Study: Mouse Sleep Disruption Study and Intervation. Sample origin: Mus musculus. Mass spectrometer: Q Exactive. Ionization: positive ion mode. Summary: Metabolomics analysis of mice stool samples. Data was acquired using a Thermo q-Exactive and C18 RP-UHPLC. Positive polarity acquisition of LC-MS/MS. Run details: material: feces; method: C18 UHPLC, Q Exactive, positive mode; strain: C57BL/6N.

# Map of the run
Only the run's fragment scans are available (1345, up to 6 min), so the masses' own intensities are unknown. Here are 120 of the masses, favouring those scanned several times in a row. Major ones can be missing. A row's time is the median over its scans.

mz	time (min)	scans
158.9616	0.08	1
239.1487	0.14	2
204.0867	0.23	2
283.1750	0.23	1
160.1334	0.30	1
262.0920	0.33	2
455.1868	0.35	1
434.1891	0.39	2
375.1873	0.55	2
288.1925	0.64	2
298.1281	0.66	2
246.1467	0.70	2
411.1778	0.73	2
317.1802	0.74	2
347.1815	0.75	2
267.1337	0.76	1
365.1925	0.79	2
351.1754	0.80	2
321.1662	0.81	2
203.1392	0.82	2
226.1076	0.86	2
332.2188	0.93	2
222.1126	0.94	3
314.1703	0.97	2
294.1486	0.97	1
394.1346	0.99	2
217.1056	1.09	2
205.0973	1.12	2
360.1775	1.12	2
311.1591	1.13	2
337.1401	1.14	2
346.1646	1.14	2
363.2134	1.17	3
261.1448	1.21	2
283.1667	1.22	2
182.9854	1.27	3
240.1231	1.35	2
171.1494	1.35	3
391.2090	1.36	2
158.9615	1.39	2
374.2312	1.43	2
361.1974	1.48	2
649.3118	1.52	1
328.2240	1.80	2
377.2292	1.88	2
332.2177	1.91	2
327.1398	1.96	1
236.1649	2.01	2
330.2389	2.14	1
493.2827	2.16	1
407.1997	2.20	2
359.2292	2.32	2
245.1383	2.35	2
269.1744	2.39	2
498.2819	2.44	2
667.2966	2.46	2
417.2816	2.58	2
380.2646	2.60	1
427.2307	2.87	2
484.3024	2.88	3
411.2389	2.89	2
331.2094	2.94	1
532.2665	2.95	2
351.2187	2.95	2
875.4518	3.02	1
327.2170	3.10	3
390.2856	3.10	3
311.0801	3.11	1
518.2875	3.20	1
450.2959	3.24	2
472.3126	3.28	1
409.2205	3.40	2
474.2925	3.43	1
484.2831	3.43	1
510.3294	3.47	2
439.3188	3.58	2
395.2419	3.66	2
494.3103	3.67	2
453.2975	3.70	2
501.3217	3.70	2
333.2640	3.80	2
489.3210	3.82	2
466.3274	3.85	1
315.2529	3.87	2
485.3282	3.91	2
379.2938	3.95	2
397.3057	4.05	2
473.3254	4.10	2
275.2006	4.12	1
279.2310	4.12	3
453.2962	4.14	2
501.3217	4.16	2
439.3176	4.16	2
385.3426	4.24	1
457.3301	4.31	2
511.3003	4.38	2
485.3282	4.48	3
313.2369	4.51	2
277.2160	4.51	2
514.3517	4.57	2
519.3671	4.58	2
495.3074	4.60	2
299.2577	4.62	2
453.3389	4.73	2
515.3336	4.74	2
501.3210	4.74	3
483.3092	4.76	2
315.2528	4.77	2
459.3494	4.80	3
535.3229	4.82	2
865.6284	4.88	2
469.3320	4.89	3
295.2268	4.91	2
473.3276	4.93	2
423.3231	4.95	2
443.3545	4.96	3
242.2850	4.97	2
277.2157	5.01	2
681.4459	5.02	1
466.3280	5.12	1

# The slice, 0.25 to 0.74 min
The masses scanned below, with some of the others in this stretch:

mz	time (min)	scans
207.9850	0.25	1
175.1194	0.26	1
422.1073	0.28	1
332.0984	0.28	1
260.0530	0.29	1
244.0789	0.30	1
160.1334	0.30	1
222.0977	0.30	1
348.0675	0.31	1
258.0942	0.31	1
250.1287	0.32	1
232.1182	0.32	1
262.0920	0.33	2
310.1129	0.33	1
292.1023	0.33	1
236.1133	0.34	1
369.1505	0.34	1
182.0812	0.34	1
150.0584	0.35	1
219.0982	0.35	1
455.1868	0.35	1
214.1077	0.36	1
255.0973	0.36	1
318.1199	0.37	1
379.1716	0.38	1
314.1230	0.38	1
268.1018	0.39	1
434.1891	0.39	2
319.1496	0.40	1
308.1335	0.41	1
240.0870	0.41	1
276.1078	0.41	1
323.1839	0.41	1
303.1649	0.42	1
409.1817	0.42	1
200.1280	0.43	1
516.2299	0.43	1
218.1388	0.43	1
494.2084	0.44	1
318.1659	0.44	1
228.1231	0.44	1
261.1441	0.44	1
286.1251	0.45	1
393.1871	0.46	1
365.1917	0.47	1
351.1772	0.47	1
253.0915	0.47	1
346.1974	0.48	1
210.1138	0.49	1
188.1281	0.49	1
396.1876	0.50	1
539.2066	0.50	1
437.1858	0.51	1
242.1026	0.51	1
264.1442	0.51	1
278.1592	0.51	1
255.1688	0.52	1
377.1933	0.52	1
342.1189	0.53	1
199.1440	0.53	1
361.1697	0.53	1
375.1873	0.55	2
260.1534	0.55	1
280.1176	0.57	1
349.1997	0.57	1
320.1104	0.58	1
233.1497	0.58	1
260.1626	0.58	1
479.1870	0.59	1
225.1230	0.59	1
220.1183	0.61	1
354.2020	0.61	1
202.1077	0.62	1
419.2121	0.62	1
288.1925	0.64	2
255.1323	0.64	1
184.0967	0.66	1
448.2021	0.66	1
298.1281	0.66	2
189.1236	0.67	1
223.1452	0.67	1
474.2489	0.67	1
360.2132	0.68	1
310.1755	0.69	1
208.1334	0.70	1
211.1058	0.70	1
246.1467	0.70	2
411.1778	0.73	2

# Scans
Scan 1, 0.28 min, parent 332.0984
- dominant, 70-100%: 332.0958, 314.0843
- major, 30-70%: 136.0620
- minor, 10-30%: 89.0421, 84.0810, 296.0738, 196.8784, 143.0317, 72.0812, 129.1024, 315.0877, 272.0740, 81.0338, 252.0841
Low-mass fragments fit 84.0810 C5H10N+, 81.0338 C5H5O+, 72.0812 C4H10N+.

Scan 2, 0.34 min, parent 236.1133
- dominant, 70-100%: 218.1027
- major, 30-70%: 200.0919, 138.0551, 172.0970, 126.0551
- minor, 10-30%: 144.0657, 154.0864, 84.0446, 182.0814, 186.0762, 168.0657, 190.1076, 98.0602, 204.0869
Fragment formulas: 218.1027 C9H16NO5+, 200.0919 C9H14NO4+, 138.0551 C7H8NO2+. C9H18NO6+; most likely C9H17NO6 as [M+H]+. No structure assigned. Likely class: Organooxygen compounds.

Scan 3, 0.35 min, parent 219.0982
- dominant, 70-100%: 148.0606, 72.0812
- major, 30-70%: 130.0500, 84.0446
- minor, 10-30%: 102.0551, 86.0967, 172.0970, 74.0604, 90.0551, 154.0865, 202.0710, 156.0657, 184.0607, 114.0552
Assigned ions: 148.0606 C5H10NO4+, 130.0500 C5H8NO3+, 102.0551 C4H8NO2+, 86.0967 C5H12N+, 84.0446 C4H6NO+, 72.0812 C4H10N+. C8H15N2O5+; most likely C8H14N2O5 as [M+H]+. No structure assigned.
Structure candidates for C8H14N2O5 [M+H]+, most likely first: Alanine glutamate, CC(N)C(=O)NC(CCC(=O)O)C(=O)O 43% | N-lactoylglutamine, CC(O)C(=O)NC(CCC(N)=O)C(=O)O 3% | something else 54%

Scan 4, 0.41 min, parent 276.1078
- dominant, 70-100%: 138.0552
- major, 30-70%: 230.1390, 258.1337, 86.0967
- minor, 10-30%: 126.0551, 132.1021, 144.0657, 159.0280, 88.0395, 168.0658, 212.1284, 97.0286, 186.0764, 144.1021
Ion formula C11H18NO7+; adduct and structure open.
Structure candidates, most likely first: CC(O)=NC1C2OCC(O2)C(O)C1OC(C)C(=O)O as [M+H]+ 18% | N-Acetylmuramic Acid, CC(=O)NC1C(O)OC(CO)C(O)C1OC(C)C(=O)O as [M+H-H2O]+ 16% | something else 66%

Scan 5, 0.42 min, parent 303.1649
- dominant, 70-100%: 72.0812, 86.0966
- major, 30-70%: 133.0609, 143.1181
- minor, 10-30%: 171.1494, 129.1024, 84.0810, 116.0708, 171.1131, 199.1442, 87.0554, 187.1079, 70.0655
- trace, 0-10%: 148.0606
Fragments: 143.1181 C7H15N2O+, 133.0609 C4H9N2O3+, 86.0966 C5H12N+, 72.0812 C4H10N+. C12H23N4O5+; most likely C12H22N4O5 as [M+H]+. No structure assigned. Likely class: Polypeptides.

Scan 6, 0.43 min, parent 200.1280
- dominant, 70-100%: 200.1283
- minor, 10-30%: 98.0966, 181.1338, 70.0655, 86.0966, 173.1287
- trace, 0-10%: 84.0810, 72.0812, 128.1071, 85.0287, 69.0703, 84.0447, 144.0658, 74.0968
Assigned ions: 98.0966 C6H12N+, 86.0966 C5H12N+, 84.0810 C5H10N+, 70.0655 C4H8N+. Ion formula C10H18NO3+; adduct and structure open.

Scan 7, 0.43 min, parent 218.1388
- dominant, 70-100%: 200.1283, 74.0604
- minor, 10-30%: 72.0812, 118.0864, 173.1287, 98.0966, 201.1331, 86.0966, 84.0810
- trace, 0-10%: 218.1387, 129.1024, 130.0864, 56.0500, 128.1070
Assigned ions: 200.1283 C10H18NO3+, 118.0864 C5H12NO2+, 74.0604 C3H8NO+, 72.0812 C4H10N+. Ion formula C10H20NO4+; adduct and structure open. Likely class: Carboxylic acids and derivatives.

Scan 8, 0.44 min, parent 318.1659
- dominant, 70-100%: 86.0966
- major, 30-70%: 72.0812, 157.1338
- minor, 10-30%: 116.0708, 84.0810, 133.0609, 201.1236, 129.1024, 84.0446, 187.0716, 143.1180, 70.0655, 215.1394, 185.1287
Peaks explained: 157.1338 C8H17N2O+, 133.0609 C4H9N2O3+, 116.0708 C5H10NO2+, 86.0966 C5H12N+, 84.0810 C5H10N+, 72.0812 C4H10N+. C13H24N3O6+; most likely C13H23N3O6 as [M+H]+. No structure assigned.

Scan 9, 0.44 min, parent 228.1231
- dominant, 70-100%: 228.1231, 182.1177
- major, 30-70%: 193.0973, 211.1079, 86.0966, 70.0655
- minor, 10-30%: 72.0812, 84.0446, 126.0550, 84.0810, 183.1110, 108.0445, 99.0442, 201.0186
Fragment formulas: 182.1177 C10H16NO2+, 86.0966 C5H12N+. Ion formula C11H18NO4+; adduct and structure open. Likely class: Carboxylic acids and derivatives.

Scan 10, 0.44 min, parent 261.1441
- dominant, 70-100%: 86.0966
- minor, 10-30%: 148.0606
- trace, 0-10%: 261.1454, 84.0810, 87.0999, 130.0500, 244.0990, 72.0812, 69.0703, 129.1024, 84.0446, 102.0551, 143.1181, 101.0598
Diagnostic: 86.0966 leucine/isoleucine immonium. [M+H]+ of Leu-Glu (C11H20N2O5); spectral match. C(C)(C)CC(N)C(=O)NC(CCC(=O)O)C(=O)O Isomers are not excluded. Compound class: Organic acids and derivatives / Carboxylic acids and derivatives.

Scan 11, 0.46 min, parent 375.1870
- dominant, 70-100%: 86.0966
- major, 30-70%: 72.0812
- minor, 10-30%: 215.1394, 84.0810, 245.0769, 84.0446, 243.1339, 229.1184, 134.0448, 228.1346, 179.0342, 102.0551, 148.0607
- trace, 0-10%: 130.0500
Fragments: 86.0966 C5H12N+, 72.0812 C4H10N+. C15H27N4O7+; most likely C15H26N4O7 as [M+H]+. No structure assigned.

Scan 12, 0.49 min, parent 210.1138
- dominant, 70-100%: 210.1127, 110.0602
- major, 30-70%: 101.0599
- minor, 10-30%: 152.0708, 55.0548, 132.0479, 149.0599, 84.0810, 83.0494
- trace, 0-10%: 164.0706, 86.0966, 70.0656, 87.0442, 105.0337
Peaks explained: 152.0708 C8H10NO2+, 110.0602 C6H8NO+, 101.0599 C5H9O2+, 55.0548 C4H7+. Ion formula C11H16NO3+; adduct and structure open.

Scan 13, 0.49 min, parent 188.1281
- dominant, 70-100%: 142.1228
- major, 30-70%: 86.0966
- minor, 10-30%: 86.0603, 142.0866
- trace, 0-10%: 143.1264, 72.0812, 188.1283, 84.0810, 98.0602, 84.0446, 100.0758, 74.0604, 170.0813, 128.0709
Fragments: 142.1228 C8H16NO+, 142.0866 C7H12NO2+, 86.0966 C5H12N+, 86.0603 C4H8NO+. C9H18NO3+; most likely C9H17NO3 as [M+H]+. No structure assigned. Likely class: Carboxylic acids and derivatives.
Structure candidates for C9H17NO3 [M+H]+, most likely first: 4-methyl-2-(propanoylamino)pentanoic acid, CCC(=O)NC(CC(C)C)C(=O)O 5% | 4-methyl-2-(2-oxopropylamino)pentanoic acid, CC(=O)CNC(CC(C)C)C(=O)O 5% | 3-methyl-2-(propanoylamino)pentanoic acid, CCC(=O)NC(C(=O)O)C(C)CC (in silico) 4% | something else 86%

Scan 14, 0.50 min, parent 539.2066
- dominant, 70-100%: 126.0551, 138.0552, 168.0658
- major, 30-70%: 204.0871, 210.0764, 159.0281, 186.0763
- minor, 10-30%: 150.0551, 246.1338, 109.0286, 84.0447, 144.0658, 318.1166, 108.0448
Peaks explained: 168.0658 C8H10NO3+, 138.0552 C7H8NO2+, 126.0551 C6H8NO2+. Level 3: C21H34N2O14 | [M+H]+ | (NAG)(DAM)-None or isomer | CC(=O)NC1C(OC2C(COC(C)=O)OC(O)C(NC(C)=O)C2OC(C)C(=O)O)OC(CO)C(O)C1O. (Organic oxygen compounds / Organooxygen compounds)

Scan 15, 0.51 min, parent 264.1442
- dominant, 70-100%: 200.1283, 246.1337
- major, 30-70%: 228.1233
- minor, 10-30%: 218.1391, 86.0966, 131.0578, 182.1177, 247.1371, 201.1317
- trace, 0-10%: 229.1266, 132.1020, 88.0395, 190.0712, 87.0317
Peaks explained: 246.1337 C11H20NO5+, 228.1233 C11H18NO4+, 218.1391 C10H20NO4+, 200.1283 C10H18NO3+, 182.1177 C10H16NO2+, 86.0966 C5H12N+. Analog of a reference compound (CC(C)CC(NC(C=O)C(O)C(O)C(O)CO)C(=O)O); mass difference -30.0106, -CH2O. (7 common, 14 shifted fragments) So [M+H]+ of C11H21NO6. The scaffold is a hypothesis.

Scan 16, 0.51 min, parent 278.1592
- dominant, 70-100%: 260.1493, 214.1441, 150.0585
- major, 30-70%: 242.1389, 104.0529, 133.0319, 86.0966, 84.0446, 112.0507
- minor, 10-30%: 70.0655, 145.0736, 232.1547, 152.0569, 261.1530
Neutral losses: H2O to 260.1493, 2 H2O to 242.1389, CH2O2 to 232.1547, CH2O2 + H2O to 214.1441. Assigned ions: 260.1493 C12H22NO5+, 242.1389 C12H20NO4+, 214.1441 C11H20NO3+. Best ion formula, uncertain: C12H24NO6+.

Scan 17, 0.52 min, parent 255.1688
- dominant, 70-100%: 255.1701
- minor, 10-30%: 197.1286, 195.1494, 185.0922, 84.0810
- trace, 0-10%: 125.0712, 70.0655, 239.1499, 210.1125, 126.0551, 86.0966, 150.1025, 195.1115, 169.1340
Low-mass fragments fit 169.1340 C9H17N2O+, 86.0966 C5H12N+, 84.0810 C5H10N+, 70.0655 C4H8N+.

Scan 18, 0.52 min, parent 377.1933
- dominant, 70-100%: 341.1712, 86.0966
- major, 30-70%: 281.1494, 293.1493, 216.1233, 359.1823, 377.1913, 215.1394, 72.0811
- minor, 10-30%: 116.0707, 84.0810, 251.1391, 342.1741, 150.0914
Neutral losses: H2O to 359.1823, 2 H2O to 341.1712, C6H10O5 to 215.1394. Best ion formula, uncertain: C16H29N2O8+. This scan alone may not settle the call.

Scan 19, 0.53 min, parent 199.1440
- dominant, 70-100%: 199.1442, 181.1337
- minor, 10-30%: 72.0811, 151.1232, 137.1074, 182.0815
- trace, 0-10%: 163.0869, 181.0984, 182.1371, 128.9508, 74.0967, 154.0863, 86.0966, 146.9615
Assigned ions: 181.1337 C10H17N2O+, 151.1232 C9H15N2+, 72.0811 C4H10N+. Ion formula C10H19N2O2+; adduct and structure open.

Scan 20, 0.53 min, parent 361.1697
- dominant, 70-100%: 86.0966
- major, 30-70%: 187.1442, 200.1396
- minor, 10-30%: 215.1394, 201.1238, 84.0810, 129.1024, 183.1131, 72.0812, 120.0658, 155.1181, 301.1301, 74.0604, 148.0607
Peaks explained: 215.1394 C10H19N2O3+, 201.1238 C9H17N2O3+, 200.1396 C9H18N3O2+, 187.1442 C9H19N2O2+, 86.0966 C5H12N+, 84.0810 C5H10N+. C14H25N4O7+; most likely C14H24N4O7 as [M+H]+. No structure assigned.

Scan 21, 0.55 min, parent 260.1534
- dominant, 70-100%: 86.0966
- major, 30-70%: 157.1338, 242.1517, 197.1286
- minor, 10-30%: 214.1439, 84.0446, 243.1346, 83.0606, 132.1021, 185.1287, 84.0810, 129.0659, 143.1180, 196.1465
Low-mass fragments fit 157.1338 C8H17N2O+, 86.0966 C5H12N+, 84.0810 C5H10N+, 84.0446 C4H6NO+, 83.0606 C4H7N2+.

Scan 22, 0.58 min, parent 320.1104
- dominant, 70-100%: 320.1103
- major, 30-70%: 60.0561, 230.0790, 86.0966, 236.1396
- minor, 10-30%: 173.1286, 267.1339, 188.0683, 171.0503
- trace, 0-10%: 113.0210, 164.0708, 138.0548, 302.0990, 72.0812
Fragment formulas: 230.0790 C11H13NNaO3+, 188.0683 C9H11NNaO2+, 113.0210 C3H6NaO3+, 86.0966 C5H12N+. C14H19NNaO6+; most likely C14H19NO6 as [M+Na]+. No structure assigned. Likely class: Carboxylic acids and derivatives.
Structure candidates for C14H19NO6 [M+Na]+, most likely first: O=C(O)C(Cc1ccccc1)NCC(=O)C(O)C(O)CO 15% | O=CC(NC(Cc1ccccc1)C(=O)O)C(O)C(O)CO (in silico) 5% | something else 80%

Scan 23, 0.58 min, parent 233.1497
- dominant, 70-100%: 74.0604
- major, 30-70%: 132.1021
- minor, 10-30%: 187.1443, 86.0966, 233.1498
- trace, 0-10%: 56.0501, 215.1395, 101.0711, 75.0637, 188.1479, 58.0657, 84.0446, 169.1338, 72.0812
Neutral losses: CH2O2 to 187.1443. C10H21N2O4+; most likely C10H20N2O4 as [M+H]+. No structure assigned. Likely class: Carboxylic acids and derivatives.

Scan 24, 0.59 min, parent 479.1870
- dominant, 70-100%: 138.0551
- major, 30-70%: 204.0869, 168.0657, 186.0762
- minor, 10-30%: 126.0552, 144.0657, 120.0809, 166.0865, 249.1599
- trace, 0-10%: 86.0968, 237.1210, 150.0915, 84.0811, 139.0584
Assigned product ions: 204.0869 C8H14NO5+, 186.0762 C8H12NO4+, 168.0657 C8H10NO3+, 144.0657 C6H10NO3+, 138.0551 C7H8NO2+, 126.0552 C6H8NO2+. [M+H-H2O]+ of C19H32N2O13; probably (NAG)(NAM)-None, CC(=O)NC1C(OC2C(CO)OC(O)C(NC(C)=O)C2OC(C)C(=O)O)OC(CO)C(O)C1O or a near isomer. Likely class: Organooxygen compounds.
Structure candidates, most likely first: (NAG)(NAM)-None, CC(=O)NC1C(OC2C(CO)OC(O)C(NC(C)=O)C2OC(C)C(=O)O)OC(CO)C(O)C1O as [M+H-H2O]+ 46% | (NAG)(anNAM)-None, CC(=O)NC1C(OC2C3COC(O3)C(NC(C)=O)C2OC(C)C(=O)O)OC(CO)C(O)C1O as [M+H]+ 7% | beta-MurNAc-(1->4)-GlcpNAc, CC(=O)NC1C(O)OC(CO)C(OC2OC(CO)C(O)C(OC(C)C(=O)O)C2NC(C)=O)C1O as [M+H-H2O]+ 7% | CC(=O)NC1C(OC(=O)C(C)OC2C(O)C(CO)OC(O)C2NC(C)=O)OC(CO)C(O)C1O as [M+H-H2O]+ 3% | something else 37%

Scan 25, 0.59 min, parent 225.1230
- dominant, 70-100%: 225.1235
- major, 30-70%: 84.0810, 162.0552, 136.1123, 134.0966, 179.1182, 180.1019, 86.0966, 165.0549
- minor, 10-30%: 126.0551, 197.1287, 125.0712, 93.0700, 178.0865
Neutral losses: CO to 197.1287, CH3NO to 180.1019, CH2O2 to 179.1182. C11H17N2O3+; most likely C11H16N2O3 as [M+H]+. No structure assigned. This scan alone may not settle the call.
Structure candidates for C11H16N2O3 [M+H]+, most likely first: 2-amino-6-(2-formylpyrrol-1-yl)hexanoic acid, NC(CCCCn1cccc1C=O)C(=O)O 6% | 2-(3-carbamoyl-4H-pyridin-1-yl)-3-methylbutanoic acid, CC(C)C(C(=O)O)N1C=CCC(C(N)=O)=C1 5% | something else 89%

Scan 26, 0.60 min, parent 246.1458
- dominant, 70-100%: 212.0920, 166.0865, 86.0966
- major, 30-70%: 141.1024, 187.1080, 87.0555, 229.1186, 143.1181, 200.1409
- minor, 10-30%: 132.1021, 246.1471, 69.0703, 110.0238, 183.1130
Neutral losses: NH3 to 229.1186, CH2O2 to 200.1409. Assigned ions: 166.0865 C9H12NO2+, 141.1024 C7H13N2O+, 86.0966 C5H12N+. C10H20N3O4+; most likely C10H19N3O4 as [M+H]+. No structure assigned. Likely class: Carboxylic acids and derivatives.
Structure candidates for C10H19N3O4 [M+H]+, most likely first: Asparaginyl-Isoleucine, CCC(C)C(NC(=O)C(N)CC(N)=O)C(=O)O 18% | Asn-Leu, CC(C)CC(NC(=O)C(N)CC(N)=O)C(=O)O 4% | something else 78%

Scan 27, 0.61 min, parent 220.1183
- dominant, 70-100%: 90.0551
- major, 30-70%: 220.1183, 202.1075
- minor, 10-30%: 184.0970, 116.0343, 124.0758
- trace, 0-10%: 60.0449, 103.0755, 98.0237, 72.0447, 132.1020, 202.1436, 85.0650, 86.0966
The precursor loses H2O (water) to 202.1075. [M+H]+ of pantothenic acid (C9H17NO5); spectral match. OC(C(=O)NCCC(=O)O)C(C)(C)CO

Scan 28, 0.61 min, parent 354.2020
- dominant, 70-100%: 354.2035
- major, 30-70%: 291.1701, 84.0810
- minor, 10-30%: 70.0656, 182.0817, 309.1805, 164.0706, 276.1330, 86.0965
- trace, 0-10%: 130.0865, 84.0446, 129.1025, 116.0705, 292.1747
Fragment formulas: 291.1701 C16H23N2O3+, 182.0817 C9H12NO3+, 84.0810 C5H10N+, 70.0656 C4H8N+. C17H28N3O5+ fits the precursor's mass; [M+H]+ of C17H27N3O5. Structure not assigned.

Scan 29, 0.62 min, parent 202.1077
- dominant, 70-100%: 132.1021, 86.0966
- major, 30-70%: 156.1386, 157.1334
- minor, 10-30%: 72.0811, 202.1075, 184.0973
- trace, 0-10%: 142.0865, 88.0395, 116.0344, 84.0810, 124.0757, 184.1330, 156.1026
Appears at about the same time as scan 27, and together they fit one molecule, C9H17NO5, as [M+H]+ there and [M+H-H2O]+ here. So this ion is probably C9H16NO4+.

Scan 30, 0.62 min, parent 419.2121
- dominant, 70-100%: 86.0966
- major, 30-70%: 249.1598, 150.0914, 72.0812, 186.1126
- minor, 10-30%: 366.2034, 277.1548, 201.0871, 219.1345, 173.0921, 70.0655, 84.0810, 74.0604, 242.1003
C17H31N4O8+; most likely C17H30N4O8 as [M+H]+. No structure assigned. This scan alone may not settle the call.

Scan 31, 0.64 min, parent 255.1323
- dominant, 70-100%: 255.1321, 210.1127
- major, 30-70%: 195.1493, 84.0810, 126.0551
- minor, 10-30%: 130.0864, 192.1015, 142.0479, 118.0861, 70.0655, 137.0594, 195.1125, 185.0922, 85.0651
Appears at about the same time as scan 23, and the two masses fit one molecule, C10H20N2O4, as [M+H]+ there and [M+Na]+ here. So this ion is probably C10H20N2NaO4+.

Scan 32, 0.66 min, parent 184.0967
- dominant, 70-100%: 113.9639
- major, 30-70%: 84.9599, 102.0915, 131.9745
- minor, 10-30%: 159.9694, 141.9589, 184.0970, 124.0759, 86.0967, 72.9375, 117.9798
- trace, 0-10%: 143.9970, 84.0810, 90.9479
Neutral losses: C2H4O2 to 124.0759. Assigned ions: 124.0759 C7H10NO+, 102.0915 C5H12NO+. Best ion formula, uncertain: C9H14NO3+. Some main peaks are unassigned, so the spectrum may be mixed.

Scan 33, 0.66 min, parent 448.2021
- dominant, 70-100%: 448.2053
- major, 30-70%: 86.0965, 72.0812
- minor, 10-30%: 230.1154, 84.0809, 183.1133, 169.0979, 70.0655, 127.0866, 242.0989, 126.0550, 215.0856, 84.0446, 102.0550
Low-mass fragments fit 86.0965 C5H12N+, 84.0809 C5H10N+, 84.0446 C4H6NO+, 72.0812 C4H10N+, 70.0655 C4H8N+.

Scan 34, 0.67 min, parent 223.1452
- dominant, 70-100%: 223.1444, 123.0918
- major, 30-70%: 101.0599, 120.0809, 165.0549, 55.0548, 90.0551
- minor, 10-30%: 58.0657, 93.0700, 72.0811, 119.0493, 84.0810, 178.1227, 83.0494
Assigned ions: 123.0918 C7H11N2+, 120.0809 C8H10N+, 101.0599 C5H9O2+. Ion formula C12H19N2O2+; adduct and structure open.

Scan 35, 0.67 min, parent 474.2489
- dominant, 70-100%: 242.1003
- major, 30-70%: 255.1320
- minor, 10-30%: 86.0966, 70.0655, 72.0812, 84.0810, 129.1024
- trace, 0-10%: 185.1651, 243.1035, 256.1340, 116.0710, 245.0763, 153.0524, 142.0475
Low-mass fragments fit 116.0710 C5H10NO2+, 86.0966 C5H12N+, 84.0810 C5H10N+, 72.0812 C4H10N+, 70.0655 C4H8N+.

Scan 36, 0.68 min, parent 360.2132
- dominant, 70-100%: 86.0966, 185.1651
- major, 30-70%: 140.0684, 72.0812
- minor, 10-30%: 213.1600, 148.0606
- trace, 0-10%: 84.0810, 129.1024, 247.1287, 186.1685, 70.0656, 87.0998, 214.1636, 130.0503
Assigned product ions: 185.1651 C10H21N2O+, 86.0966 C5H12N+. [M+H]+ of C16H29N3O6; a weak lead is Leu-Val-Glu, CC(C)CC(N)C(=O)NC(C(=O)NC(CCC(=O)O)C(=O)O)C(C)C or something close to it.
Structure candidates for C16H29N3O6 [M+H]+, most likely first: Leu-Val-Glu, CC(C)CC(N)C(=O)NC(C(=O)NC(CCC(=O)O)C(=O)O)C(C)C 8% | Val-Leu-Glu, CC(C)CC(NC(=O)C(N)C(C)C)C(=O)NC(CCC(=O)O)C(=O)O 6% | something else 86%

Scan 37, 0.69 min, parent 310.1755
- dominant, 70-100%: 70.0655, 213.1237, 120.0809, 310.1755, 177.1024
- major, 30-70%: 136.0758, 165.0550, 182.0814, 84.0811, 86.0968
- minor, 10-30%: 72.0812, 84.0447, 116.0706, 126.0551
Fragment formulas: 213.1237 C10H17N2O3+, 120.0809 C8H10N+, 70.0655 C4H8N+. [M+H]+ of C15H23N3O4; a weak lead is Pro-Pro-Pro, O=C(O)C1CCCN1C(=O)C1CCCN1C(=O)C1CCCN1 or something close to it. Likely class: Polypeptides.

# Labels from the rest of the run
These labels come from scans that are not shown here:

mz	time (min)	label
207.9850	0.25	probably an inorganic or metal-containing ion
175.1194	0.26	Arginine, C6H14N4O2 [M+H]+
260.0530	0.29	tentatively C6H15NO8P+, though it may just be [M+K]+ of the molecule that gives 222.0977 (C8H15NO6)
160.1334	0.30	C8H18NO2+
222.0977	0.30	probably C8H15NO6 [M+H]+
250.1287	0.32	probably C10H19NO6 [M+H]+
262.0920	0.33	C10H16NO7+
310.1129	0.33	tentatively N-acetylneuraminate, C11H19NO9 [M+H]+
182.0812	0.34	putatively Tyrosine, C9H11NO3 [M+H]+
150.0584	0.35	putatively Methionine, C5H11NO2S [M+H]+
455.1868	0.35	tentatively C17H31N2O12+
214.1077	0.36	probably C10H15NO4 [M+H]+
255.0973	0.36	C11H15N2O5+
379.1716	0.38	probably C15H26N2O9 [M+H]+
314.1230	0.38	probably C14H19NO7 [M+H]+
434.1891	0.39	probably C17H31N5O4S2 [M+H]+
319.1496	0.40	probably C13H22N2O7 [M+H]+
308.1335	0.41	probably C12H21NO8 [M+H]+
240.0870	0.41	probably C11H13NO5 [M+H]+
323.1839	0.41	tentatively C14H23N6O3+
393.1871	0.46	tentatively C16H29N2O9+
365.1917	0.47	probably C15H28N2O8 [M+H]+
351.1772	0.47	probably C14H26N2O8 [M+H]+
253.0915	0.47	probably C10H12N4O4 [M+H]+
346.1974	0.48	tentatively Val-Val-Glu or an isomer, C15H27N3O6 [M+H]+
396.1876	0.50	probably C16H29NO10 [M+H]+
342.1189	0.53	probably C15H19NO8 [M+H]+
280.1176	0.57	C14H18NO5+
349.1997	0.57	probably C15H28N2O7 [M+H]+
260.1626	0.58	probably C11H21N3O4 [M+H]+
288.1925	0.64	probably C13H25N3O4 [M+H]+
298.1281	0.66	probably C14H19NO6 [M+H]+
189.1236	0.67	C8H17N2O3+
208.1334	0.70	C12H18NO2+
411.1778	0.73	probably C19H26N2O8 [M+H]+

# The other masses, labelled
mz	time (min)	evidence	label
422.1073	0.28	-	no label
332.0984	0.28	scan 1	no label
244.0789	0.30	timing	probably [M+Na]+ of the molecule that gives 222.0977 (C8H15NO6)
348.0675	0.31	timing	probably [M+K]+ of the molecule that gives 310.1129 (tentatively N-acetylneuraminate)
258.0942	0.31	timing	probably [M+Na]+ of the molecule that gives 236.1133 (C9H17NO6)
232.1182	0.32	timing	probably [M+H-H2O]+ of the molecule that gives 250.1287 (C10H19NO6)
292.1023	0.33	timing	probably [M+H-H2O]+ of the molecule that gives 310.1129 (tentatively N-acetylneuraminate)
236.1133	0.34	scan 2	probably C9H17NO6 [M+H]+
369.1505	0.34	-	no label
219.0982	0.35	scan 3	probably C8H14N2O5 [M+H]+
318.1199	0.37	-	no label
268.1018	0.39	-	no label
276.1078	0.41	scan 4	C11H18NO7+
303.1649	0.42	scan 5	probably C12H22N4O5 [M+H]+
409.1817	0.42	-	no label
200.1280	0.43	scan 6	C10H18NO3+
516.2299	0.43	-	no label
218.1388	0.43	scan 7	C10H20NO4+
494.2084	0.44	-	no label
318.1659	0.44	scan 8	probably C13H23N3O6 [M+H]+
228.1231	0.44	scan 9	C11H18NO4+
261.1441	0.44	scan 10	putatively Leu-Glu or an isomer, C11H20N2O5 [M+H]+
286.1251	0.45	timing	probably [M+Na]+ of the molecule that gives 264.1442 (C11H21NO6)
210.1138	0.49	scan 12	C11H16NO3+
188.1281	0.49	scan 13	probably C9H17NO3 [M+H]+
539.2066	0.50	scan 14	tentatively (NAG)(DAM)-None or an isomer, C21H34N2O14 [M+H]+
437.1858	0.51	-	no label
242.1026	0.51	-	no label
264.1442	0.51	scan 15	probably C11H21NO6 [M+H]+
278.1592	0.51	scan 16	tentatively C12H24NO6+
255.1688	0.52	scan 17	no label
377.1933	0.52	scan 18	tentatively C16H29N2O8+
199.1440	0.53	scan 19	C10H19N2O2+
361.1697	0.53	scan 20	probably C14H24N4O7 [M+H]+
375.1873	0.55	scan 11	probably C15H26N4O7 [M+H]+
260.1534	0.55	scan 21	no label
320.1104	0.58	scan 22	probably C14H19NO6 [M+Na]+
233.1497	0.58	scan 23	probably C10H20N2O4 [M+H]+
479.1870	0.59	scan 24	likely (NAG)(NAM)-None or an isomer, C19H32N2O13 [M+H-H2O]+
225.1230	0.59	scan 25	probably C11H16N2O3 [M+H]+
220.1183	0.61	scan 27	putatively pantothenic acid, C9H17NO5 [M+H]+
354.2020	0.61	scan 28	probably C17H27N3O5 [M+H]+
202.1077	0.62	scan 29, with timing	probably [M+H-H2O]+ of the molecule that gives 220.1183 (putatively pantothenic acid)
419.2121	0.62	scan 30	probably C17H30N4O8 [M+H]+
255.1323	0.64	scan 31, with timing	probably [M+Na]+ of the molecule that gives 233.1497 (C10H20N2O4)
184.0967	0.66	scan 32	tentatively C9H14NO3+ (the spectrum may be mixed)
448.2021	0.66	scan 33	no label
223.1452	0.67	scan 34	C12H19N2O2+
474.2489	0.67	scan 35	no label
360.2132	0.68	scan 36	tentatively Leu-Val-Glu or an isomer, C16H29N3O6 [M+H]+
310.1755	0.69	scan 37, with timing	tentatively Pro-Pro-Pro or an isomer, C15H23N3O4 [M+H]+, though it may just be [M+Na]+ of the molecule that gives 288.1925 (C13H25N3O4)
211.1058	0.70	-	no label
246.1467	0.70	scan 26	probably C10H19N3O4 [M+H]+

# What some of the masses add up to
- At 0.30 min, 2 masses probably come from one molecule, C8H15NO6: 222.0977 [M+H]+ and 244.0789 [M+Na]+.
- At 0.32 min, 2 masses probably come from one molecule, C10H19NO6: 250.1287 [M+H]+ and 232.1182 [M+H-H2O]+.
- At 0.33 min, 3 masses probably come from one molecule, tentatively N-acetylneuraminate (C11H19NO9): 310.1129 [M+H]+, 348.0675 [M+K]+ and 292.1023 [M+H-H2O]+.
- At 0.34 min, 2 masses probably come from one molecule, C9H17NO6: 236.1133 [M+H]+ and 258.0942 [M+Na]+.
- At 0.51 min, 2 masses probably come from one molecule, C11H21NO6: 264.1442 [M+H]+ and 286.1251 [M+Na]+.
- At 0.58 min, 2 masses probably come from one molecule, C10H20N2O4: 233.1497 [M+H]+ and 255.1323 [M+Na]+.
- At 0.61 min, 2 masses probably come from one molecule, putatively pantothenic acid (C9H17NO5): 220.1183 [M+H]+ and 202.1077 [M+H-H2O]+.